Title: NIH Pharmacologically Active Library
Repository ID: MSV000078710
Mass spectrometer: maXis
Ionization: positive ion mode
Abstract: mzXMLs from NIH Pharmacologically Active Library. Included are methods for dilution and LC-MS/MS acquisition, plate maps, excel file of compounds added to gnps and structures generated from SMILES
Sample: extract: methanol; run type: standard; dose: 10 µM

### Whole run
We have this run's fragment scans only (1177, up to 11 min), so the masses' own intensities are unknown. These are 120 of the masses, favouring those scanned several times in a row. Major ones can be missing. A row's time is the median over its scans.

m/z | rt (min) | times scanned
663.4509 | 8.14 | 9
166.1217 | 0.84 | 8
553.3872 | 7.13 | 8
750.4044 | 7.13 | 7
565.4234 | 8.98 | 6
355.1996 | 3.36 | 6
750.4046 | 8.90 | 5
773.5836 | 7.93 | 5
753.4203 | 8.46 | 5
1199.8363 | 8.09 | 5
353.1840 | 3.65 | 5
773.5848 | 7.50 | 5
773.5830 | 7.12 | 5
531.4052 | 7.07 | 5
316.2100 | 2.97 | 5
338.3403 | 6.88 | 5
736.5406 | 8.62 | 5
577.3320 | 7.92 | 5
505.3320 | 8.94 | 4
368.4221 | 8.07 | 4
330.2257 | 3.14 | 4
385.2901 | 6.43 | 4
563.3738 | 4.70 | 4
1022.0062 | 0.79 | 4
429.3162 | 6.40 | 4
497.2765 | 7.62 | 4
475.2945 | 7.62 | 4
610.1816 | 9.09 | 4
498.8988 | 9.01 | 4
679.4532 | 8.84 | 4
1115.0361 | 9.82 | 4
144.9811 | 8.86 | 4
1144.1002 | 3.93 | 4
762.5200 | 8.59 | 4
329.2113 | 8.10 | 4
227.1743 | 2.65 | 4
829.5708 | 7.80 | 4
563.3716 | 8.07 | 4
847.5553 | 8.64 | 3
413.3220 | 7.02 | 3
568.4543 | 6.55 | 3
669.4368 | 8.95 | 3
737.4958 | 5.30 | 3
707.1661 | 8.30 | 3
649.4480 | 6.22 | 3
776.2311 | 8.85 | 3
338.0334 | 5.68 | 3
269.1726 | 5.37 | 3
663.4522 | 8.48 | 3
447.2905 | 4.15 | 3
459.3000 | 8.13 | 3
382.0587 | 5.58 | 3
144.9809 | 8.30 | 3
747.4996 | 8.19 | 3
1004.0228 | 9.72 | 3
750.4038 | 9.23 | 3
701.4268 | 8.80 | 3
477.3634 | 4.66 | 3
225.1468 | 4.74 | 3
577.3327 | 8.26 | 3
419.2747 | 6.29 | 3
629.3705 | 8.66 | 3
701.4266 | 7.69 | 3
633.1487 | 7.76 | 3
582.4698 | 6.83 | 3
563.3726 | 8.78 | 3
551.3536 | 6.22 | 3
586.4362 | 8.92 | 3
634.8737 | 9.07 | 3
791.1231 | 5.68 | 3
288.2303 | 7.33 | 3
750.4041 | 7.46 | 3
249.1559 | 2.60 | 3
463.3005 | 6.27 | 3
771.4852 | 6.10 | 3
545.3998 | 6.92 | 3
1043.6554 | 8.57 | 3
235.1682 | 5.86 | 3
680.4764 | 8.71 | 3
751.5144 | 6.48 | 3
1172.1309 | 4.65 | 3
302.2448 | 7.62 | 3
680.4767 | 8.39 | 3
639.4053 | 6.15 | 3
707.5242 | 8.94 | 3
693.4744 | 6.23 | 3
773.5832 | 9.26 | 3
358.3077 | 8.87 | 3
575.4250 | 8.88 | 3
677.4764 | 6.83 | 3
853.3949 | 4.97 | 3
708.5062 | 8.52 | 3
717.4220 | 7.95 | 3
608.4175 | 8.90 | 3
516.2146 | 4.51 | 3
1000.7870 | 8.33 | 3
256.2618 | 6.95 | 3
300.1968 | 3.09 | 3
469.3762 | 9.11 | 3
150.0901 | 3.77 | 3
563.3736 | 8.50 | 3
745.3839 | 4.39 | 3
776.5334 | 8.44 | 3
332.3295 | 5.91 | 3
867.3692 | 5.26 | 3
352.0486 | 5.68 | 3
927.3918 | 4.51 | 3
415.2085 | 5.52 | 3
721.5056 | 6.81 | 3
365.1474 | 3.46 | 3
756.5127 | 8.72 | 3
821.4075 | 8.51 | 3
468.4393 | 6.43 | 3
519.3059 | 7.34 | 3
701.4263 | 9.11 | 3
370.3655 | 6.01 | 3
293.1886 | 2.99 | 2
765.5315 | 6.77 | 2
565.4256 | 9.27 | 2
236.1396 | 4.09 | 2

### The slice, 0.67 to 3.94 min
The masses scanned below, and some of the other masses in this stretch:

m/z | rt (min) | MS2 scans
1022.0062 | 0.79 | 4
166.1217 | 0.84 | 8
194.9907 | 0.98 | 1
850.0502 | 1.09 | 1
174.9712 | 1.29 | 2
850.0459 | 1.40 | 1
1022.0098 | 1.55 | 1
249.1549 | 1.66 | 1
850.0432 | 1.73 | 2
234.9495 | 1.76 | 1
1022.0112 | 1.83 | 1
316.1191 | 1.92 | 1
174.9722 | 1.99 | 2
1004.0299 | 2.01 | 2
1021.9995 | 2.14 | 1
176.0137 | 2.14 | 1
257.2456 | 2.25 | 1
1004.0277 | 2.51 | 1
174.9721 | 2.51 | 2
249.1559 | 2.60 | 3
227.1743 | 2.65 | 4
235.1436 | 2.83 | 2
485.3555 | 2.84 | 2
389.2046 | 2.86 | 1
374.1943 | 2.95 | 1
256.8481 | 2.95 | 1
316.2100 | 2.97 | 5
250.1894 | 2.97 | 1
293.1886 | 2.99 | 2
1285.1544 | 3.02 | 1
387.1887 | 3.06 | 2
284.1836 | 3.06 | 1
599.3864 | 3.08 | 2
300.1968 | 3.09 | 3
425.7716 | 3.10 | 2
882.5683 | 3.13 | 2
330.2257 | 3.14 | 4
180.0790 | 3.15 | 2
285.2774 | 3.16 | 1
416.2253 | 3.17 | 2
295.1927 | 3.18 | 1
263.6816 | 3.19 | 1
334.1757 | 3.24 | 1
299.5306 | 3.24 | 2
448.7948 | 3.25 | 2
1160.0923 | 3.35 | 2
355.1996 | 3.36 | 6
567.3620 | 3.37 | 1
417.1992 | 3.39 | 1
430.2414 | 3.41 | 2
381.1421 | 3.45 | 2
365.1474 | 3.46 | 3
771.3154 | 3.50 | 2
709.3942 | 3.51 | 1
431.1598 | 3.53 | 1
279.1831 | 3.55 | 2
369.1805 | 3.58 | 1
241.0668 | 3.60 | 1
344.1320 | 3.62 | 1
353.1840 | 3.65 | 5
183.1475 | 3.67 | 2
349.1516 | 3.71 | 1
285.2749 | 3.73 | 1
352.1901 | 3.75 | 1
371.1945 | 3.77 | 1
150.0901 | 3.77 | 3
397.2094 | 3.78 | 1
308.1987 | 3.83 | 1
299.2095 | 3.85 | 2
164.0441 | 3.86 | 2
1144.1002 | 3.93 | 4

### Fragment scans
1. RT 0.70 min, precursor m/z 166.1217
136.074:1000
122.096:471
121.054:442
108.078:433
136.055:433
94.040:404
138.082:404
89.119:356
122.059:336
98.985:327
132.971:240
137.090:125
Ion formula probably C10H16NO+. Much of the strong signal is not assigned to this ion.

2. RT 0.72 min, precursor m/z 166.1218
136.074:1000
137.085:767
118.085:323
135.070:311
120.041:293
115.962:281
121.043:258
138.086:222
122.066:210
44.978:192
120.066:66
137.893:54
Composition C10H16NO+; not identified further. Much of the strong signal is not assigned to this ion.

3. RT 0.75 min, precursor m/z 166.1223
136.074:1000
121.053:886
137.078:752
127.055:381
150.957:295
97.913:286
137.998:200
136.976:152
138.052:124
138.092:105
Composition C10H16NO+; not identified further. Much of the strong signal is not assigned to this ion.

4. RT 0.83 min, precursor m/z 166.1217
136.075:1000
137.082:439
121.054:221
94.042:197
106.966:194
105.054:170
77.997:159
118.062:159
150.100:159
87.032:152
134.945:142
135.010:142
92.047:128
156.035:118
Composition C10H16NO+; not identified further.

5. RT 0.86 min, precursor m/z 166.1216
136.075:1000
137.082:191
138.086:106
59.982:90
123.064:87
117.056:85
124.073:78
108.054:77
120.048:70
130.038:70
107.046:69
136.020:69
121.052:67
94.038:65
Composition C10H16NO+; not identified further.
Assigned peaks: 136.075 C8H10NO+ (C2H6 lost)

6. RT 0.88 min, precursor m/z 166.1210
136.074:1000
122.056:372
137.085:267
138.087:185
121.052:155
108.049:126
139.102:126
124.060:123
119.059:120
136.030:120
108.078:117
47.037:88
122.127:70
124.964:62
Composition C10H16NO+; not identified further.

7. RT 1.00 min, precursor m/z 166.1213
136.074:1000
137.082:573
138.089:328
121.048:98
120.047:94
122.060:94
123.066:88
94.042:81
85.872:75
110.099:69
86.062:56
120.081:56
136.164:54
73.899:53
Composition C10H16NO+; not identified further.
Assigned peaks: 120.081 C8H10N+ (C2H6O lost); 122.060 C7H8NO+ (C3H8 lost); 136.074 C8H10NO+ (C2H6 lost)

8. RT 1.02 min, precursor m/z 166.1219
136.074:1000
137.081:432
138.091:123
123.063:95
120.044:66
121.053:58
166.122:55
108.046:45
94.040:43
Composition C10H16NO+; not identified further.
Assigned peaks: 136.074 C8H10NO+ (C2H6 lost); 138.091 C8H12NO+ (C2H4 lost); 166.122 C10H16NO+ (precursor)

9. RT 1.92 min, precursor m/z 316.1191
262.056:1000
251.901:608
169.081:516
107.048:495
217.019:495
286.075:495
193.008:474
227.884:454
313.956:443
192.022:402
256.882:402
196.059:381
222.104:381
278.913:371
Composition C17H19ClN3O+; not identified further. A better scan would help confirm this. Much of the strong signal is not assigned to this ion.

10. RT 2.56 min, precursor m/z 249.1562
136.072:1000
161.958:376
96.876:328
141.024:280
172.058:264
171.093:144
Ion formula probably C12H22N2NaO2+. A better scan would help confirm this. Much of the strong signal is not assigned to this ion.

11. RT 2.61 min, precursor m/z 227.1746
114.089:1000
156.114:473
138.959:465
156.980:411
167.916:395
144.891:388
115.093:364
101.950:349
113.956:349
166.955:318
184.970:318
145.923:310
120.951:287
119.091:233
Composition C12H23N2O2+; not identified further. A better scan would help confirm this. Much of the strong signal is not assigned to this ion.

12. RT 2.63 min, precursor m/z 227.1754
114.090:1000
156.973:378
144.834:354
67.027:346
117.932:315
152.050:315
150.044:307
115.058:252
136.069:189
Composition C12H23N2O2+; not identified further. A better scan would help confirm this. Much of the strong signal is not assigned to this ion.

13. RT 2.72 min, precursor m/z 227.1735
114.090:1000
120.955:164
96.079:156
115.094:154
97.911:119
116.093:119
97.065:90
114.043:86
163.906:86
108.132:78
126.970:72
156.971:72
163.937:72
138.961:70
Ion formula probably C12H23N2O2+. A better scan would help confirm this.
Assigned peaks: 96.079 C6H10N+; 97.065 C6H9O+; 114.090 C6H12NO+

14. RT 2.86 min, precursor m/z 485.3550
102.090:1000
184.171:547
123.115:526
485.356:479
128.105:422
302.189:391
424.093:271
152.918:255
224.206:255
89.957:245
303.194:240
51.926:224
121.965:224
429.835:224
Ion formula probably C26H49N2O6+. A better scan would help confirm this.

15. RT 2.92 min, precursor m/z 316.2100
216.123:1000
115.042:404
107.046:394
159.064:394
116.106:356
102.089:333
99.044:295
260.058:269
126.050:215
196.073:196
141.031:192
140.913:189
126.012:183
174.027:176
Ion formula probably C16H30NO5+. A better scan would help confirm this. Much of the strong signal is not assigned to this ion.

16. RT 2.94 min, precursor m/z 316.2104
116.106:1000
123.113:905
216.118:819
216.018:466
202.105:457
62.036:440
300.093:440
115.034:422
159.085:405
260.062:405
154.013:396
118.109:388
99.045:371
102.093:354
Ion formula probably C16H30NO5+. A better scan would help confirm this. Much of the strong signal is not assigned to this ion.

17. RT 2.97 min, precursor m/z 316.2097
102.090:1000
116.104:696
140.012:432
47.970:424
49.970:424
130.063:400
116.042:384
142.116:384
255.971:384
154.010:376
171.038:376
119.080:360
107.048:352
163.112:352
Ion formula probably C16H30NO5+. A better scan would help confirm this.

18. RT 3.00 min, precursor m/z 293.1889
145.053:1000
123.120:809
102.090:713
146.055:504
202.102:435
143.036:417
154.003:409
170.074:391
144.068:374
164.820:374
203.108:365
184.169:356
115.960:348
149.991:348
Ion formula probably C16H25N2O3+. A better scan would help confirm this. Much of the strong signal is not assigned to this ion.

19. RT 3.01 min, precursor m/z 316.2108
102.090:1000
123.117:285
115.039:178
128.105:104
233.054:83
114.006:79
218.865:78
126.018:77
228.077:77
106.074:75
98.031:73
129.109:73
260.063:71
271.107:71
Ion formula probably C16H30NO5+. A better scan would help confirm this.
Chance of each structure: COC(=O)CCC(=O)OCCN1C(C)(C)CC(O)CC1(C)C as [M+H]+, p=9%; CCC=CC[N+](C)(CCOC)CCOC(=O)CCC(=O)OC as [M]+, p=4%; not listed, p=87%
Assigned peaks: 102.090 C5H12NO+; 115.039 C5H7O3+; 123.117 C9H15+; 126.018 C5H4NO3+; 128.105 C7H14NO+

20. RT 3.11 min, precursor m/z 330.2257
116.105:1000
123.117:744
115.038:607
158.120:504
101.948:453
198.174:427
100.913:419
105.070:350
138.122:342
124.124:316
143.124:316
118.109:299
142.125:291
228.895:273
Ion formula probably C17H32NO5+. A better scan would help confirm this. Much of the strong signal is not assigned to this ion.

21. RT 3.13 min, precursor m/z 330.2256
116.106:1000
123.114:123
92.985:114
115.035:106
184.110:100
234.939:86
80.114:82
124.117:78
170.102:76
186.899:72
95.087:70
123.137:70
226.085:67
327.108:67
C17H32NO5+; most likely C17H31NO5 as [M+H]+. No structure assigned. A better scan would help confirm this.
Assigned peaks: 116.106 C6H14NO+

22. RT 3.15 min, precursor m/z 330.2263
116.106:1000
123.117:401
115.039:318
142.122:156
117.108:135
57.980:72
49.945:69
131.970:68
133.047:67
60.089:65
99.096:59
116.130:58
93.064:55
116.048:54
C17H32NO5+; most likely C17H31NO5 as [M+H]+. No structure assigned. Likely class: Fatty Acyls. A better scan would help confirm this.
Chance of each structure for C17H31NO5 [M+H]+: COCCN1C(C)(C)CC(OC(=O)CCCC(=O)O)CC1(C)C (in silico), p=7%; COCCN1C(C)(C)CC(OC(=O)CCC(=O)OC)CC1(C)C (in silico), p=5%; not listed, p=88%
Assigned peaks: 115.039 C5H7O3+; 116.048 C8H6N+; 116.106 C6H14NO+; 123.117 C9H15+; 142.122 C8H16NO+

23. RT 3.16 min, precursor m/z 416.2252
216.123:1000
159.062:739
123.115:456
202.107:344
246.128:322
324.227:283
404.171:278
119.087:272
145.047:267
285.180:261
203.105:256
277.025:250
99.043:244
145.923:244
C20H34NO8+; most likely C20H33NO8 as [M+H]+. No structure assigned. A better scan would help confirm this.
Chance of each structure for C20H33NO8 [M+H]+: COC(=O)CCC(=O)OCCN1C(C)(C)CC(OC(=O)CCC(=O)O)CC1(C)C (in silico), p=16%; not listed, p=84%
Assigned peaks: 99.043 C5H7O2+; 119.087 C9H11+; 123.115 C9H15+; 145.047 C6H9O4+; 202.107 C9H16NO4+; 203.105 C13H15O2+; 216.123 C10H18NO4+

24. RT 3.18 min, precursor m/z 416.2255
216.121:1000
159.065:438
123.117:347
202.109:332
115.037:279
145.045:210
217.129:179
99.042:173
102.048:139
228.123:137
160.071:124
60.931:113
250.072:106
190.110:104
C20H34NO8+; most likely C20H33NO8 as [M+H]+. No structure assigned.
Chance of each structure for C20H33NO8 [M+H]+: COC(=O)CCC(=O)OCCN1C(C)(C)CC(OC(=O)CCC(=O)O)CC1(C)C (in silico), p=17%; not listed, p=83%
Assigned peaks: 115.037 C5H7O3+; 123.117 C9H15+; 159.065 C7H11O4+; 202.109 C9H16NO4+; 216.121 C10H18NO4+; 228.123 C11H18NO4+

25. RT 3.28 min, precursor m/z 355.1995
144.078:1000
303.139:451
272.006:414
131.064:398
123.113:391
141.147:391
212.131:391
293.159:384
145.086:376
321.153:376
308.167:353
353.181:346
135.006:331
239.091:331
Ion formula probably C21H27N2O3+. A better scan would help confirm this. Much of the strong signal is not assigned to this ion.

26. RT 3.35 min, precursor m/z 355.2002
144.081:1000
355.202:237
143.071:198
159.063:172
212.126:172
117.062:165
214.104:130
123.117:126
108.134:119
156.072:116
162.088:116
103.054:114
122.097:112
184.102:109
Ion formula probably C21H27N2O3+.

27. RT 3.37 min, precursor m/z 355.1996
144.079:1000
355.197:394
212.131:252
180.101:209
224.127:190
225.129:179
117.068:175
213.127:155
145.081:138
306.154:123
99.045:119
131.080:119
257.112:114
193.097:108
Composition C21H27N2O3+; not identified further.
Assigned peaks: 99.045 C5H7O2+; 117.068 C9H9+; 131.080 C5H11N2O2+; 144.079 C10H10N+; 180.101 C10H14NO2+; 193.097 C10H13N2O2+; 213.127 C15H17O+; 224.127 C12H18NO3+; 225.129 C16H17O+; 355.197 C21H27N2O3+ (precursor)

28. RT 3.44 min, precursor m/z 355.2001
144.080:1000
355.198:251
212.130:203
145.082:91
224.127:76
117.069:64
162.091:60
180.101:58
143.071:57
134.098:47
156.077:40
Composition C21H27N2O3+; not identified further.
Assigned peaks: 117.069 C9H9+; 134.098 C9H12N+; 143.071 C7H11O3+; 144.080 C10H10N+; 162.091 C10H12NO+; 180.101 C10H14NO2+; 224.127 C12H18NO3+; 355.198 C21H27N2O3+ (precursor)

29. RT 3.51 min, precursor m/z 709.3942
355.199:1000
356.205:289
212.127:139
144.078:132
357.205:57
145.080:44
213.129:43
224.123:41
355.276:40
Ion formula probably C42H53N4O6+.
Assigned peaks: 212.127 C11H18NO3+; 224.123 C7H18N3O5+; 355.276 C23H35N2O+

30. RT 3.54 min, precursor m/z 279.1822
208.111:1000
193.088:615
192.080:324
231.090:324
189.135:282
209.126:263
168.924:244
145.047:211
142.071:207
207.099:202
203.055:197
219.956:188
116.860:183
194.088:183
Tentatively triprolidine, Cc1ccc(C(=CCN2CCCC2)c2ccccn2)cc1 (C19H22N2, [M+H]+). Much of the strong signal is not assigned to this ion.

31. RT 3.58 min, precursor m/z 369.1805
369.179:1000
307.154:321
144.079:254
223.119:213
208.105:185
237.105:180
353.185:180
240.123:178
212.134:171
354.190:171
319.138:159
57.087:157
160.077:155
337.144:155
Ion formula probably C21H25N2O4+.

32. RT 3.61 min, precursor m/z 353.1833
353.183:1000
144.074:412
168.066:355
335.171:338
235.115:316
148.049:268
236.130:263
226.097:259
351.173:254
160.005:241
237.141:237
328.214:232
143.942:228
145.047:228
Ion formula probably C21H25N2O3+. A better scan would help confirm this.

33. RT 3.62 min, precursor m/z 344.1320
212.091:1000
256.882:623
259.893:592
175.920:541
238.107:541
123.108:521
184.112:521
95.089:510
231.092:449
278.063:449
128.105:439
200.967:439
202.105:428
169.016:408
Ion formula probably C19H22NO3S+. Another ion of the same compound would help confirm this. Much of the strong signal is not assigned to this ion.

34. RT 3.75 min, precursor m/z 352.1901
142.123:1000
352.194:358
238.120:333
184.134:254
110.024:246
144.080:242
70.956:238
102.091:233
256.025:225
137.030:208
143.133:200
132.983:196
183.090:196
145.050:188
Tentatively clidinium, C[N+]12CCC(CC1)C(OC(=O)C(O)(c1ccccc1)c1ccccc1)C2 (C22H26NO3, [M]+).

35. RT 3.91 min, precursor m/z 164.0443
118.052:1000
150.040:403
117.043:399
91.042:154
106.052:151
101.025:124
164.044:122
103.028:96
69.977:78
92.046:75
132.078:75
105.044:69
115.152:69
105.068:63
C7H6N3O2+; most likely C7H5N3O2 as [M+H]+. No structure assigned.

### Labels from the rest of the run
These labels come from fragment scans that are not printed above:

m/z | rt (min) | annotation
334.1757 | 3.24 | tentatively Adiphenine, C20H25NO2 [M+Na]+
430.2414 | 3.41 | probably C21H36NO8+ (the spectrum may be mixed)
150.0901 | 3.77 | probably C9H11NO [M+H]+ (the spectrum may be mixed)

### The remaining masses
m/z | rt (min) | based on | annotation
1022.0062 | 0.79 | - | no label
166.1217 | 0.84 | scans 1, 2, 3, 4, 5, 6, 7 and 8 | tentatively C10H16NO+ (the spectrum may be mixed)
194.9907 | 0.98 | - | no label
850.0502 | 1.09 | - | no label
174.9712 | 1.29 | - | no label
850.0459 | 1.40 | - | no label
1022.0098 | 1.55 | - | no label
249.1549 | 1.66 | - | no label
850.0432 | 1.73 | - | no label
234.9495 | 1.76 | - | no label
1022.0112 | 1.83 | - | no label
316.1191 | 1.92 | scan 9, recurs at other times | probably C17H19ClN3O+ (the spectrum may be mixed) (perhaps background, or a peak's tail)
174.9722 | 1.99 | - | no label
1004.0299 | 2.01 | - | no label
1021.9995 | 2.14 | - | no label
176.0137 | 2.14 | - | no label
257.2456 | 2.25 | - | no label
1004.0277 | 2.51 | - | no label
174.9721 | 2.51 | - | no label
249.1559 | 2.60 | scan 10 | tentatively C12H22N2NaO2+ (the spectrum may be mixed)
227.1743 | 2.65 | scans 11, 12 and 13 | probably C12H23N2O2+ (the spectrum may be mixed)
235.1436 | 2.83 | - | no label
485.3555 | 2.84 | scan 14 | tentatively C26H49N2O6+
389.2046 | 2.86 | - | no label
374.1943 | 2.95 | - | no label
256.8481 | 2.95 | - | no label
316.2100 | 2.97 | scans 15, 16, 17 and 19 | tentatively C16H30NO5+ (the spectrum may be mixed)
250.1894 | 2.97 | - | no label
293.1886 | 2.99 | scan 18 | tentatively C16H25N2O3+ (the spectrum may be mixed)
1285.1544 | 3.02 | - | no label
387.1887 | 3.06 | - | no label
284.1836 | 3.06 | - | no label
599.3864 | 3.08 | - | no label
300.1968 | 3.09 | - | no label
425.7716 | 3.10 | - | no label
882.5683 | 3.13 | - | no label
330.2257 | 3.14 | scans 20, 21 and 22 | probably C17H31NO5 [M+H]+
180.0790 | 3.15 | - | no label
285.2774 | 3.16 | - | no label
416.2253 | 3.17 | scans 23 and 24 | probably C20H33NO8 [M+H]+
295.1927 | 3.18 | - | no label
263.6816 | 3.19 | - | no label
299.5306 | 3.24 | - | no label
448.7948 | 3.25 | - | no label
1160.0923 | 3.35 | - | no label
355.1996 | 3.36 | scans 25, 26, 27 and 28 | tentatively C21H27N2O3+ (the spectrum may be mixed)
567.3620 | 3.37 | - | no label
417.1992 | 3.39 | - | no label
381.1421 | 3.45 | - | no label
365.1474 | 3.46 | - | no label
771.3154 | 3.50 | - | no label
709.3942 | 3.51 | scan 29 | tentatively C42H53N4O6+
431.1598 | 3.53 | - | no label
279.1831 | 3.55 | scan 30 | tentatively triprolidine, C19H22N2 [M+H]+ (the spectrum may be mixed)
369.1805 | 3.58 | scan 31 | tentatively C21H25N2O4+
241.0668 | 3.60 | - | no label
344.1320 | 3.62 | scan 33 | tentatively C19H22NO3S+ (the spectrum may be mixed)
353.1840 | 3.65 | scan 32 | tentatively C21H25N2O3+
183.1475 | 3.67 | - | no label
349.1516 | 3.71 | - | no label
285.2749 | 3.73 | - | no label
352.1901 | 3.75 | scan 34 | tentatively clidinium, C22H26NO3 [M]+
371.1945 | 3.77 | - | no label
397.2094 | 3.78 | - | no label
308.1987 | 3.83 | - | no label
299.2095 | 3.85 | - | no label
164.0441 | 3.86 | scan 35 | probably C7H5N3O2 [M+H]+
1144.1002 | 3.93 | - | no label